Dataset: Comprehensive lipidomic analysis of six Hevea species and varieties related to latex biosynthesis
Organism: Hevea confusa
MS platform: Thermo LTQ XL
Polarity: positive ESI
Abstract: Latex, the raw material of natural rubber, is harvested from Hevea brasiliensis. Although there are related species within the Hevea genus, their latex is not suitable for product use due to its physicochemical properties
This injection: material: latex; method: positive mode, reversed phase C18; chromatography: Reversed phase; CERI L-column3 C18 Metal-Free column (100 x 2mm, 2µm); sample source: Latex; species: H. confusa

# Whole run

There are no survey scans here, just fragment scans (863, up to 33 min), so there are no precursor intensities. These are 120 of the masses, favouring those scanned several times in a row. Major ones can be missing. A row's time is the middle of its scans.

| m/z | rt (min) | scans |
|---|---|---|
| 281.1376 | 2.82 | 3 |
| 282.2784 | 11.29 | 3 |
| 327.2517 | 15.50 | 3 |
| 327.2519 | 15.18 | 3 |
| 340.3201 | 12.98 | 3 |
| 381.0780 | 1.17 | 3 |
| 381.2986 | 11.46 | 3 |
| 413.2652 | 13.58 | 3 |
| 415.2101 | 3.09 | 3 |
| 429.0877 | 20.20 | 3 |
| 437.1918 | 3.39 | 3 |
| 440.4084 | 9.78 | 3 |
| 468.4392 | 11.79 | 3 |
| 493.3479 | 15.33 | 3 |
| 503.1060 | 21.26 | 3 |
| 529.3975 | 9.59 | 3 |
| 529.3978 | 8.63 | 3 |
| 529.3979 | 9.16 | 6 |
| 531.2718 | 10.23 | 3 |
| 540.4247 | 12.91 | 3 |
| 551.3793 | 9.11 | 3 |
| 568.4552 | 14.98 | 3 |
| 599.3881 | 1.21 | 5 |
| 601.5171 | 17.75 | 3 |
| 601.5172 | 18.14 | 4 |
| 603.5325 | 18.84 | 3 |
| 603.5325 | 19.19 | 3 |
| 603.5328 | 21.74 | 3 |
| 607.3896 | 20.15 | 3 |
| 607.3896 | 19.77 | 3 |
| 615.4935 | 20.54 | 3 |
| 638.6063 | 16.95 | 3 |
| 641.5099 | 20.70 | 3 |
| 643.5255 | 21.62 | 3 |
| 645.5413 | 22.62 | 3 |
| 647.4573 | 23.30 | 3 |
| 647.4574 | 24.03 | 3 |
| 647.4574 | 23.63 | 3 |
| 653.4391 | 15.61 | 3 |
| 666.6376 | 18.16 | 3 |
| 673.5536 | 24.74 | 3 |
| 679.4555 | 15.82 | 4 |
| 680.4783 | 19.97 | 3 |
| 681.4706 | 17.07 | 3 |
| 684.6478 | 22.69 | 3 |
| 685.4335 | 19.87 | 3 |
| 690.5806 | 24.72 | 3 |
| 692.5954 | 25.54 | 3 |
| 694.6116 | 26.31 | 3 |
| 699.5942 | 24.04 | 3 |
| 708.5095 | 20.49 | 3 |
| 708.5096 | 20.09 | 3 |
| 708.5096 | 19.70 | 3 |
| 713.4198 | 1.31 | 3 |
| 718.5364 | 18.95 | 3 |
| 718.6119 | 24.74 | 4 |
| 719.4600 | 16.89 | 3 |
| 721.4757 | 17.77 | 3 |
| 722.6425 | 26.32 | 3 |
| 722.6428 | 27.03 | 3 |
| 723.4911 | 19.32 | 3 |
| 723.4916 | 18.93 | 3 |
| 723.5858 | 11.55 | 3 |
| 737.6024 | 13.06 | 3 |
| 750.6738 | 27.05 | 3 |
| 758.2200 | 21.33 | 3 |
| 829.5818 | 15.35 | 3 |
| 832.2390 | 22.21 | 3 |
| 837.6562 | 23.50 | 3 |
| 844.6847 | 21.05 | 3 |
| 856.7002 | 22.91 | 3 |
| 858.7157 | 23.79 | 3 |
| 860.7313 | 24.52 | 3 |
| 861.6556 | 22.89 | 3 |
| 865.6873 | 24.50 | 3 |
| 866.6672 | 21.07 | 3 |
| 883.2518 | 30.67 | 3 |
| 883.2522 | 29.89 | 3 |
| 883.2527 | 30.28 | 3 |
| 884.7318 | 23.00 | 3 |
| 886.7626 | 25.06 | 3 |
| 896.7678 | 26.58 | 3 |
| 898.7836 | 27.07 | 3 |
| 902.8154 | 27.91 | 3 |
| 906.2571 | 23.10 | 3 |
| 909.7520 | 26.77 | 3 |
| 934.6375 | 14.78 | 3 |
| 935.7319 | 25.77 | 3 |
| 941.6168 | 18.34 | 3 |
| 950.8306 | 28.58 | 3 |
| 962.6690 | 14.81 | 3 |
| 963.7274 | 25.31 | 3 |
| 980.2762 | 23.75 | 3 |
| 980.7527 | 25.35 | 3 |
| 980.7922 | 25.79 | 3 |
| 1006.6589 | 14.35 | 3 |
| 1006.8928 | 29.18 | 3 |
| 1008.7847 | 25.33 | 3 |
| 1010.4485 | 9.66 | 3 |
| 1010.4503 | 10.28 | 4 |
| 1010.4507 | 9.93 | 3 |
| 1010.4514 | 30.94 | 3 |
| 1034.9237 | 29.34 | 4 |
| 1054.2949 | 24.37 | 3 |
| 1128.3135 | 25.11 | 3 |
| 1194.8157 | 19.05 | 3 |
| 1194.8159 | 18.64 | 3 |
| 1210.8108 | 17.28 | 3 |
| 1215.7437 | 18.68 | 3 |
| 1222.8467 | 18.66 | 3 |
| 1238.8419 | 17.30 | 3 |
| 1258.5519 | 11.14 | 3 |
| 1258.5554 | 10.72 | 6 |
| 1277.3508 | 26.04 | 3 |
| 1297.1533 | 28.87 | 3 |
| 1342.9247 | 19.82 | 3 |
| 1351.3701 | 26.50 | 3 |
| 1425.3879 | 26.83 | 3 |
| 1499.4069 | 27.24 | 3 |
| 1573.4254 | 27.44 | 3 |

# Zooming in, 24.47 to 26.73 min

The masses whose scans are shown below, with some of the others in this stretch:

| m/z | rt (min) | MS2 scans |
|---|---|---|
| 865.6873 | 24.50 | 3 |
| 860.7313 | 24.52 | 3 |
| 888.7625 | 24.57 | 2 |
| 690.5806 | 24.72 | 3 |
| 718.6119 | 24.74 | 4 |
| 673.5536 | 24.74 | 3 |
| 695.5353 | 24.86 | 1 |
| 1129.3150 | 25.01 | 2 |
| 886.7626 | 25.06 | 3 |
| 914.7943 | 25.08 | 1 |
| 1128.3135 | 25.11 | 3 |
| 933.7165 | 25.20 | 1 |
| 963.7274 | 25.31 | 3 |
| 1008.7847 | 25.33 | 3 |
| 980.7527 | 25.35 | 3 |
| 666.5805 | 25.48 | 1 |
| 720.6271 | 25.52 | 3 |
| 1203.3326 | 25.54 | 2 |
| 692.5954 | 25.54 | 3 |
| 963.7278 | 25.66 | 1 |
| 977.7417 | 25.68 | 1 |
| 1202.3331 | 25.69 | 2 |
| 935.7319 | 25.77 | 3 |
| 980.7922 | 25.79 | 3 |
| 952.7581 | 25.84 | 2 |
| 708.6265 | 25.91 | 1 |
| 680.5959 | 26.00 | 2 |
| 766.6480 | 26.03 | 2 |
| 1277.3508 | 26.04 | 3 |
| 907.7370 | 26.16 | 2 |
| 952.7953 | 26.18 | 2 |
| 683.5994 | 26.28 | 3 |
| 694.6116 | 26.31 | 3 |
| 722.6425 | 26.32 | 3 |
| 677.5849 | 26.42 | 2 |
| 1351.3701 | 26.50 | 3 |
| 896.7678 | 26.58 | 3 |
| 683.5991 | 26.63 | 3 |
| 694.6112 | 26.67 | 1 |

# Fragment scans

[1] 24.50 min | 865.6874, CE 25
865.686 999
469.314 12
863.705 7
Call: CCCCCCCCCCCCCCCCCC(=O)OCC1OC(OC2CCC3(C)C(=CCC4C3CCC3(C)C(C(C)CCC(CC)C(C)C)CCC43)C2)C(O)C(O)C1O or a close isomer (C53H94O7, [M+Na]+). Class: Steroids and steroid derivatives. Another ion of the same compound would help confirm this.
Annotated peaks: 865.686 = C53H94NaO7+ precursor; 469.314 = C26H45O7+

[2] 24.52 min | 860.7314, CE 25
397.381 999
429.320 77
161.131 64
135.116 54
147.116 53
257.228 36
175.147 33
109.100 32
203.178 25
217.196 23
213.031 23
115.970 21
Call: Elutes with scan 1, and together they fit one molecule, C53H94O7, as [M+Na]+ there and [M+NH4]+ here. [M+NH4]+ of C53H94O7; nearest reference CCCCCCCCCCCCCCCCCC(=O)OCC1OC(OC2CCC3(C)C(=CCC4C3CCC3(C)C(C(C)CCC(CC)C(C)C)CCC43)C2)C(O)C(O)C1O, or a close isomer. The spectrum does not place double bonds or branches. Class: Lipids and lipid-like molecules > Steroids and steroid derivatives.
Annotated peaks: 429.320 = C24H45O6+; 397.381 = C29H49+; 203.178 = C15H23+; 175.147 = C13H19+; 161.131 = C12H17+; 147.116 = C11H15+; 135.116 = C10H15+

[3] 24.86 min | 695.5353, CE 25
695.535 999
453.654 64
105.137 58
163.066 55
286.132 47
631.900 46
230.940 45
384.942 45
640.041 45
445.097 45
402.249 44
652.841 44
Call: Ion formula probably C46H72NaO3+. Another ion of the same compound would help confirm this.

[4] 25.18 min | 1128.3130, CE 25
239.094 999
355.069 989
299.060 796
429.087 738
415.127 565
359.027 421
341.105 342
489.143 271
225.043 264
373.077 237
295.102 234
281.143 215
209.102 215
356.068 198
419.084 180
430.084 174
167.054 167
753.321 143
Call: Reads as siloxane background ion.

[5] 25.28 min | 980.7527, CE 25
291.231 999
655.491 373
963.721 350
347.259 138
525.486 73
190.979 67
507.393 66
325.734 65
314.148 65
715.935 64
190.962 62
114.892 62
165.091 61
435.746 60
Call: Ion formula probably C60H102NO9+.
Annotated peaks: 963.721 = C60H99O9+; 655.491 = C41H67O6+; 347.259 = C25H33N+•; 291.231 = C19H31O2+; 165.091 = C10H13O2+
Structure candidates for C60H98O9 [M+NH4]+, most likely first: CCCCCc1cc(C)c(CCCCCCCCC(=O)OCC(COC(=O)CCCCCCCCc2oc(CCCCC)cc2C)OC(=O)CCCCCCCCc2oc(CCCCC)cc2C)o1 (in silico) 0.21; something else 0.79

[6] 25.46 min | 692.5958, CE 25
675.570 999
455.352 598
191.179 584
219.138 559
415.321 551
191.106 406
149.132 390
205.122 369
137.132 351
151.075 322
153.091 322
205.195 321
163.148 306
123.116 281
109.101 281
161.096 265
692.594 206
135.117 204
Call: Likely formula C46H74O3 ([M+NH4]+, ion C46H78NO3+).
Annotated peaks: 692.594 = C46H78NO3+ precursor; 675.570 = C46H75O3+; 219.138 = C14H19O2+; 205.195 = C15H25+; 205.122 = C13H17O2+; 191.179 = C14H23+; 191.106 = C12H15O2+; 163.148 = C12H19+; 161.096 = C11H13O+; 153.091 = C9H13O2+; 151.075 = C9H11O2+; 149.132 = C11H17+; 137.132 = C10H17+; 135.117 = C10H15+; 123.116 = C9H15+; 109.101 = C8H13+
Structure candidates for C46H74O3 [M+NH4]+, most likely first: CCCCCCCCC=CCCCCCCCC(=O)Oc1cc2c(c(C)c1C)OC(C)(CCC=C(C)CCC=C(C)CCC=C(C)C)CC2 (in silico) 0.17; CCCCCCCCC=CCCCCCCCC(=O)Oc1cc(C)c2c(c1C)CCC(C)(CCC=C(C)CCC=C(C)CCC=C(C)C)O2 (in silico) 0.04; something else 0.79

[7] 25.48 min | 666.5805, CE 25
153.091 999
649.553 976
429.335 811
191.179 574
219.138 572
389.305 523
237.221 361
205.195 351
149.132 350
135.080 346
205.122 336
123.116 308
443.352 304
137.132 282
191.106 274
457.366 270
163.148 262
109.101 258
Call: Likely formula C44H72O3 ([M+NH4]+, ion C44H76NO3+).
Annotated peaks: 649.553 = C44H73O3+; 457.366 = C30H49O3+; 429.335 = C28H45O3+; 237.221 = C16H29O+; 219.138 = C14H19O2+; 205.195 = C15H25+; 205.122 = C13H17O2+; 191.179 = C14H23+; 191.106 = C12H15O2+; 163.148 = C12H19+; 153.091 = C9H13O2+; 149.132 = C11H17+; 137.132 = C10H17+; 135.080 = C9H11O+; 123.116 = C9H15+; 109.101 = C8H13+
Structure candidates for C44H72O3 [M+NH4]+, most likely first: CCCCCCCCCCCCCCCC(=O)Oc1cc2c(c(C)c1C)OC(C)(CCC=C(C)CCC=C(C)CCC=C(C)C)CC2 (in silico) 0.09; CCCCCCCCCCCCCCC(=O)Oc1c(C)c(C)c2c(c1C)CCC(C)(CCC=C(C)CCC=C(C)CCC=C(C)C)O2 (in silico) 0.04; CCCCCCCCCCCCCCCC(=O)Oc1cc(C)c2c(c1C)CCC(C)(CCC=C(C)CCC=C(C)CCC=C(C)C)O2 (in silico) 0.03; something else 0.84

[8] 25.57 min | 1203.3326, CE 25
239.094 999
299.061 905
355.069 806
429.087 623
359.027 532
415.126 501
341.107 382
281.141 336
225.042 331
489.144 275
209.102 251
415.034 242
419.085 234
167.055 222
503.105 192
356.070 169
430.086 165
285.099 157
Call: Reads as siloxane background ion.

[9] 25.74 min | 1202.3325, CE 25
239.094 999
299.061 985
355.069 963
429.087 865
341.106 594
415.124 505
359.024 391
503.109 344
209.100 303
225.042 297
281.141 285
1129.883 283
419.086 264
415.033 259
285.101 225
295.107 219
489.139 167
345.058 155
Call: Reads as siloxane background ion.

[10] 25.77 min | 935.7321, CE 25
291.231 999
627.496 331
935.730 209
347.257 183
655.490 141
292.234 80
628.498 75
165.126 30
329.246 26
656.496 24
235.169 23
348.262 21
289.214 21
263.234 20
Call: Ion formula probably C59H99O8+.
Annotated peaks: 935.730 = C59H99O8+ precursor; 655.490 = C41H67O6+; 627.496 = C40H67O5+; 347.257 = C22H35O3+; 291.231 = C19H31O2+

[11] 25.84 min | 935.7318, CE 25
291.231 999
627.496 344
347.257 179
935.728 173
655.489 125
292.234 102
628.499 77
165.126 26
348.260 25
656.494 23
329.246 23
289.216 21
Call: Ion formula probably C59H99O8+.
Annotated peaks: 935.728 = C59H99O8+ precursor; 655.489 = C41H67O6+; 627.496 = C40H67O5+; 347.257 = C22H35O3+; 291.231 = C19H31O2+

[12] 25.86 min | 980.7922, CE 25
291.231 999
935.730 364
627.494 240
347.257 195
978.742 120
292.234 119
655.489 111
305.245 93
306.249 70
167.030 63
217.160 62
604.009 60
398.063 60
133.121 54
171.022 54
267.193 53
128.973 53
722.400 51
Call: Precursor loses C2H7N to 935.730. No formula scored well. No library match.

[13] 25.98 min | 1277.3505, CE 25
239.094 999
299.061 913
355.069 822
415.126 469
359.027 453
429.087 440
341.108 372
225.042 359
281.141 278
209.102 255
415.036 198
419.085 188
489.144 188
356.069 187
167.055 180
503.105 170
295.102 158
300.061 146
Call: Reads as siloxane background ion.

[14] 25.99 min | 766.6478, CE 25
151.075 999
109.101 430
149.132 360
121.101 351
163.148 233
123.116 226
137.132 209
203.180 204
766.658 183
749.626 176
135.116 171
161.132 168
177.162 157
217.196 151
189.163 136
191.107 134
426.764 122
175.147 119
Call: Likely formula C53H80O2 ([M+NH4]+, ion C53H84NO2+).
Annotated peaks: 189.163 = C14H21+; 177.162 = C13H21+; 175.147 = C13H19+; 163.148 = C12H19+; 161.132 = C12H17+; 151.075 = C9H11O2+; 149.132 = C11H17+; 137.132 = C10H17+; 135.116 = C10H15+; 123.116 = C9H15+; 121.101 = C9H13+; 109.101 = C8H13+
Structure candidates for C53H80O2 [M+NH4]+, most likely first: Plastoquinone, CC(C)=CCCC(C)=CCCC(C)=CCCC(C)=CCCC(C)=CCCC(C)=CCCC(C)=CCCC(C)=CCCC(C)=CCC1=CC(=O)C(C)=C(C)C1=O 0.46; CC(C)=CCCC(C)=CCCC(C)=CCCC(C)=CCCC(C)=CCCC=C(C)CCC(C)=CCCC(C)=CCCC(C)=CCC1=CC(=O)C(C)=C(C)C1=O 0.04; something else 0.50

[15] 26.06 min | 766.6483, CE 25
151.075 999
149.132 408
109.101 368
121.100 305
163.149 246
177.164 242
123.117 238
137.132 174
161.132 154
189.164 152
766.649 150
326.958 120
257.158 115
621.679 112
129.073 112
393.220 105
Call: Ion formula probably C53H84NO2+.
Annotated peaks: 766.649 = C53H84NO2+ precursor; 393.220 = C29H29O+; 177.164 = C13H21+; 161.132 = C12H17+; 151.075 = C9H11O2+; 149.132 = C11H17+; 137.132 = C10H17+; 123.117 = C9H15+; 121.100 = C9H13+; 109.101 = C8H13+
Structure candidates for C53H80O2 [M+NH4]+, most likely first: Plastoquinone, CC(C)=CCCC(C)=CCCC(C)=CCCC(C)=CCCC(C)=CCCC(C)=CCCC(C)=CCCC(C)=CCCC(C)=CCC1=CC(=O)C(C)=C(C)C1=O 0.16; something else 0.84

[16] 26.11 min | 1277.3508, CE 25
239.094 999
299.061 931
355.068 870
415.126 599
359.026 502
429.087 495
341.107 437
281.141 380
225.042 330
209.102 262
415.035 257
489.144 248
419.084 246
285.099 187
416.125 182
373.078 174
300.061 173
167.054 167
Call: Reads as siloxane background ion.

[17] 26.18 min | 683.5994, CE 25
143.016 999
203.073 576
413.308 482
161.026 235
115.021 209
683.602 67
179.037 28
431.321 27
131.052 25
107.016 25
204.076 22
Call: [M+H]+ of C42H82O4S; a weak lead is octadecyl 3-(3-octadecoxy-3-oxopropyl)sulfanylpropanoate, CCCCCCCCCCCCCCCCCCOC(=O)CCSCCC(=O)OCCCCCCCCCCCCCCCCCC or something close to it.
Annotated peaks: 683.602 = C42H83O4S+ precursor; 203.073 = C9H15O3S+; 161.026 = C6H9O3S+; 143.016 = C6H7O2S+; 115.021 = C5H7OS+

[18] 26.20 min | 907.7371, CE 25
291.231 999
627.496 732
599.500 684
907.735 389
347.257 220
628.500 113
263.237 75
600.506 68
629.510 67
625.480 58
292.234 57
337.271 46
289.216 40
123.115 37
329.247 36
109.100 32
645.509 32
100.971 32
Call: Ion formula probably C58H99O7+.
Annotated peaks: 907.735 = C58H99O7+ precursor; 629.510 = C40H69O5+; 627.496 = C40H67O5+; 625.480 = C40H65O5+; 599.500 = C39H67O4+; 347.257 = C22H35O3+; 337.271 = C21H37O3+; 291.231 = C19H31O2+

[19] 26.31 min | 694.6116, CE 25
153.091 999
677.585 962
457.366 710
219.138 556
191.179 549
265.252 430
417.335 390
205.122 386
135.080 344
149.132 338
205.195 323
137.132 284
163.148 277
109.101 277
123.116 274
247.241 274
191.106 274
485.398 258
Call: Likely formula C46H76O3 ([M+NH4]+, ion C46H80NO3+). Class: Prenol lipids.
Annotated peaks: 677.585 = C46H77O3+; 485.398 = C32H53O3+; 457.366 = C30H49O3+; 417.335 = C27H45O3+; 265.252 = C18H33O+; 247.241 = C18H31+; 219.138 = C14H19O2+; 205.195 = C15H25+; 205.122 = C13H17O2+; 191.179 = C14H23+; 191.106 = C12H15O2+; 163.148 = C12H19+; 153.091 = C9H13O2+; 149.132 = C11H17+; 137.132 = C10H17+; 135.080 = C9H11O+; 123.116 = C9H15+; 109.101 = C8H13+
Structure candidates for C46H76O3 [M+NH4]+, most likely first: CCCCCCCCCCCCCCCCCC(=O)Oc1cc2c(c(C)c1C)OC(C)(CCC=C(C)CCC=C(C)CCC=C(C)C)CC2 (in silico) 0.11; something else 0.89

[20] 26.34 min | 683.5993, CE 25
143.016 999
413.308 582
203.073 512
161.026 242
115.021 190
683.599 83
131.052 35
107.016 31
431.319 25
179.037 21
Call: [M+H]+ of C42H82O4S; a weak lead is octadecyl 3-(3-octadecoxy-3-oxopropyl)sulfanylpropanoate, CCCCCCCCCCCCCCCCCCOC(=O)CCSCCC(=O)OCCCCCCCCCCCCCCCCCC or something close to it.
Annotated peaks: 683.599 = C42H83O4S+ precursor; 203.073 = C9H15O3S+; 161.026 = C6H9O3S+; 143.016 = C6H7O2S+; 115.021 = C5H7OS+

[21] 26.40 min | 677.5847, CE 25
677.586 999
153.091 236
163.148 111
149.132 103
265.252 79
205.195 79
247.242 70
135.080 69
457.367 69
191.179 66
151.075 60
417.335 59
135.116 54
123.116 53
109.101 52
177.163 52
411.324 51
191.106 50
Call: Ion formula probably C46H77O3+.
Annotated peaks: 677.586 = C46H77O3+ precursor; 417.335 = C27H45O3+; 411.324 = C28H43O2+; 265.252 = C18H33O+; 247.242 = C18H31+; 205.195 = C15H25+; 191.179 = C14H23+; 191.106 = C12H15O2+; 177.163 = C13H21+; 163.148 = C12H19+; 153.091 = C9H13O2+; 151.075 = C9H11O2+; 149.132 = C11H17+; 135.116 = C10H15+; 135.080 = C9H11O+; 123.116 = C9H15+; 109.101 = C8H13+
Structure candidates for C46H76O3 [M+H]+, most likely first: CCCCCCCCCCCCCCCCCC(=O)Oc1cc2c(c(C)c1C)OC(C)(CCC=C(C)CCC=C(C)CCC=C(C)C)CC2 (in silico) 0.14; CC(C)=CCCC(C)=CCCC(C)=CCCC(=O)Oc1c(C)c(C)c2c(c1C)CCC(C)(CCCC(C)CCCC(C)CCCC(C)C)O2 0.04; something else 0.82

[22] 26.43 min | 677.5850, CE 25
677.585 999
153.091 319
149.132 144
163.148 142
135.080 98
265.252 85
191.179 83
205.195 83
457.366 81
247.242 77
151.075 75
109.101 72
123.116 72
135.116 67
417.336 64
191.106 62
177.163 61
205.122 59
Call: Ion formula probably C46H77O3+.
Annotated peaks: 677.585 = C46H77O3+ precursor; 457.366 = C30H49O3+; 265.252 = C18H33O+; 247.242 = C18H31+; 205.195 = C15H25+; 205.122 = C13H17O2+; 191.179 = C14H23+; 191.106 = C12H15O2+; 177.163 = C13H21+; 163.148 = C12H19+; 153.091 = C9H13O2+; 151.075 = C9H11O2+; 149.132 = C11H17+; 135.116 = C10H15+; 135.080 = C9H11O+; 123.116 = C9H15+; 109.101 = C8H13+
Structure candidates for C46H76O3 [M+H]+, most likely first: CCCCCCCCCCCCCCCCCC(=O)Oc1cc2c(c(C)c1C)OC(C)(CCC=C(C)CCC=C(C)CCC=C(C)C)CC2 (in silico) 0.14; CC(C)=CCCC(C)=CCCC(C)=CCCC(=O)Oc1c(C)c(C)c2c(c1C)CCC(C)(CCCC(C)CCCC(C)CCCC(C)C)O2 0.04; something else 0.82

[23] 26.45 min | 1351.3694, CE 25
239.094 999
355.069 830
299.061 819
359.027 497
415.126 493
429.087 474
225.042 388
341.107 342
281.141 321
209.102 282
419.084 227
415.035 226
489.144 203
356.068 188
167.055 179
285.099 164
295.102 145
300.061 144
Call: Reads as siloxane background ion.

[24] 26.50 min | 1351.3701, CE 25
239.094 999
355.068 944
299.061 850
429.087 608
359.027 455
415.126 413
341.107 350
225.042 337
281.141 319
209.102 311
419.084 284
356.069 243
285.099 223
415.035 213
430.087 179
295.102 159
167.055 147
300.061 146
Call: Reads as siloxane background ion.

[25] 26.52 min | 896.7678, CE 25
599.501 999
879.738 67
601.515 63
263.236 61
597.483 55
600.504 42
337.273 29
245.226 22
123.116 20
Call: Lipid: TG 54:6 (C57H98O6, [M+NH4]+).
Annotated peaks: 879.738 = C57H99O6+; 601.515 = C39H69O4+; 599.501 = C39H67O4+; 597.483 = C39H65O4+; 263.236 = C18H31O+

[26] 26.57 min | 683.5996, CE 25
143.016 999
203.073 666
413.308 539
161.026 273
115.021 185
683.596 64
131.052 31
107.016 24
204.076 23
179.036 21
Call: [M+H]+ of C42H82O4S; a weak lead is octadecyl 3-(3-octadecoxy-3-oxopropyl)sulfanylpropanoate, CCCCCCCCCCCCCCCCCCOC(=O)CCSCCC(=O)OCCCCCCCCCCCCCCCCCC or something close to it.
Annotated peaks: 683.596 = C42H83O4S+ precursor; 413.308 = C24H45O3S+; 203.073 = C9H15O3S+; 161.026 = C6H9O3S+; 143.016 = C6H7O2S+; 115.021 = C5H7OS+

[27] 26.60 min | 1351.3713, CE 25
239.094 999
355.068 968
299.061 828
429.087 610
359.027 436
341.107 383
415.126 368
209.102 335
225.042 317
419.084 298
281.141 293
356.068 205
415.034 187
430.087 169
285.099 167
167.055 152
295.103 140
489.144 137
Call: Reads as siloxane background ion.

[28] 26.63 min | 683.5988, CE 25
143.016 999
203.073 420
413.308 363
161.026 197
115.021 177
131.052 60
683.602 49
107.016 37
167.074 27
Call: [M+H]+ of C42H82O4S; a weak lead is octadecyl 3-(3-octadecoxy-3-oxopropyl)sulfanylpropanoate, CCCCCCCCCCCCCCCCCCOC(=O)CCSCCC(=O)OCCCCCCCCCCCCCCCCCC or something close to it.
Annotated peaks: 683.602 = C42H83O4S+ precursor; 203.073 = C9H15O3S+; 161.026 = C6H9O3S+; 143.016 = C6H7O2S+; 131.052 = C6H11OS+; 115.021 = C5H7OS+

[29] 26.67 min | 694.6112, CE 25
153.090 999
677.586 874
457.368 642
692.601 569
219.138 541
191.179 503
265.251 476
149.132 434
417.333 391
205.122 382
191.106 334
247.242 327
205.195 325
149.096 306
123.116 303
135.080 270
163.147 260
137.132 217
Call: Likely formula C46H76O3 ([M+NH4]+, ion C46H80NO3+). Class: Prenol lipids.
Annotated peaks: 265.251 = C18H33O+; 219.138 = C14H19O2+; 205.195 = C15H25+; 205.122 = C13H17O2+; 191.179 = C14H23+; 191.106 = C12H15O2+; 163.147 = C12H19+; 153.090 = C9H13O2+; 149.132 = C11H17+; 149.096 = C10H13O+; 137.132 = C10H17+; 135.080 = C9H11O+; 123.116 = C9H15+
Structure candidates for C46H76O3 [M+NH4]+, most likely first: CCCCCCCCCCCCCCCCCC(=O)Oc1cc2c(c(C)c1C)OC(C)(CCC=C(C)CCC=C(C)CCC=C(C)C)CC2 (in silico) 0.11; something else 0.89

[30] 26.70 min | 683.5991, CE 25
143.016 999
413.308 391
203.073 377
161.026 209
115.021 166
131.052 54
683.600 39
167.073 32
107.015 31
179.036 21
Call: [M+H]+ of C42H82O4S; a weak lead is octadecyl 3-(3-octadecoxy-3-oxopropyl)sulfanylpropanoate, CCCCCCCCCCCCCCCCCCOC(=O)CCSCCC(=O)OCCCCCCCCCCCCCCCCCC or something close to it.
Annotated peaks: 683.600 = C42H83O4S+ precursor; 203.073 = C9H15O3S+; 161.026 = C6H9O3S+; 143.016 = C6H7O2S+; 131.052 = C6H11OS+; 115.021 = C5H7OS+

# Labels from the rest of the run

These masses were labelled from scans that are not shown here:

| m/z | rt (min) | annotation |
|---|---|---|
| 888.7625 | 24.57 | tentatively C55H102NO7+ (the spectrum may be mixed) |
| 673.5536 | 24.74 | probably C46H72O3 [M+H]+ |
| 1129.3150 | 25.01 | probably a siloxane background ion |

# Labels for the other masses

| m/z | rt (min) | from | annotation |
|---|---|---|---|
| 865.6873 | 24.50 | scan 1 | likely CCCCCCCCCCCCCCCCCC(=O)OCC1OC(OC2CCC3(C)C(=CCC4C3CCC3(C)C(C(C)CCC(CC)C(C)C)CCC43)C2)C(O)C(O)C1O or an isomer, C53H94O7 [M+Na]+ |
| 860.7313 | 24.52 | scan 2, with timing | probably [M+NH4]+ of the molecule that gives 865.6873 (C53H94O7) |
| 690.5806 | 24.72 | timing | probably [M+NH4]+ of the molecule that gives 673.5536 (C46H72O3) |
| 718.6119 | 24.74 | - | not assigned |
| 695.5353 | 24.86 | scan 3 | tentatively C46H72NaO3+ |
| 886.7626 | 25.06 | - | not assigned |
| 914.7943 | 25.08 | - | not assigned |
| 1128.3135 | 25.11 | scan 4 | probably a siloxane background ion |
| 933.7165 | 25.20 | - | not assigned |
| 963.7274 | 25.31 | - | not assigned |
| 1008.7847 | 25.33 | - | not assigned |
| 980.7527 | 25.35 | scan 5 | tentatively C60H102NO9+ |
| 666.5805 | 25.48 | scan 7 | probably C44H72O3 [M+NH4]+ |
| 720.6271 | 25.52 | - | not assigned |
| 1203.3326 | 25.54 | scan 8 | probably a siloxane background ion |
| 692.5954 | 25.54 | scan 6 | probably C46H74O3 [M+NH4]+ |
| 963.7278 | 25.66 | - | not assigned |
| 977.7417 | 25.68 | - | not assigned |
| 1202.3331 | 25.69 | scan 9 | probably a siloxane background ion |
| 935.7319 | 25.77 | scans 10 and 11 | tentatively C59H99O8+ |
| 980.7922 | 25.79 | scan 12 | not assigned |
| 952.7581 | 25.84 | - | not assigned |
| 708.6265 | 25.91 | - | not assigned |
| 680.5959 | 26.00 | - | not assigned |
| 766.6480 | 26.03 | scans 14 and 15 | probably C53H80O2 [M+NH4]+ |
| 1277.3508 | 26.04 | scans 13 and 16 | probably a siloxane background ion |
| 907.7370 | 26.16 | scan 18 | tentatively C58H99O7+ |
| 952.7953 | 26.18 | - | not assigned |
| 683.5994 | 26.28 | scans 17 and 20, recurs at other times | tentatively octadecyl 3-(3-octadecoxy-3-oxopropyl)sulfanylpropanoate or an isomer, C42H82O4S [M+H]+, usually a lab contaminant (perhaps background, or a peak's tail) |
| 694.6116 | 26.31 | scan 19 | probably C46H76O3 [M+NH4]+ |
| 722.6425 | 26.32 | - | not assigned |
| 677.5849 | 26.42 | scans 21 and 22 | tentatively C46H77O3+ |
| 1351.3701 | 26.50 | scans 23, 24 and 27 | probably a siloxane background ion |
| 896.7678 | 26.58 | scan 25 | TG 54:6, C57H98O6 [M+NH4]+ |
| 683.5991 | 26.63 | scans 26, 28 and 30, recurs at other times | tentatively octadecyl 3-(3-octadecoxy-3-oxopropyl)sulfanylpropanoate or an isomer, C42H82O4S [M+H]+, usually a lab contaminant (perhaps background, or a peak's tail) |
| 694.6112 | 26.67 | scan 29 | probably C46H76O3 [M+NH4]+ |

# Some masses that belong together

- At 24.50 min, 2 masses probably come from one molecule, likely CCCCCCCCCCCCCCCCCC(=O)OCC1OC(OC2CCC3(C)C(=CCC4C3CCC3(C)C(C(C)CCC(CC)C(C)C)CCC43)C2)C(O)C(O)C1O or an isomer (C53H94O7): 865.6873 [M+Na]+ and 860.7313 [M+NH4]+.
- At 24.74 min, 2 masses probably come from one molecule, C46H72O3: 673.5536 [M+H]+ and 690.5806 [M+NH4]+.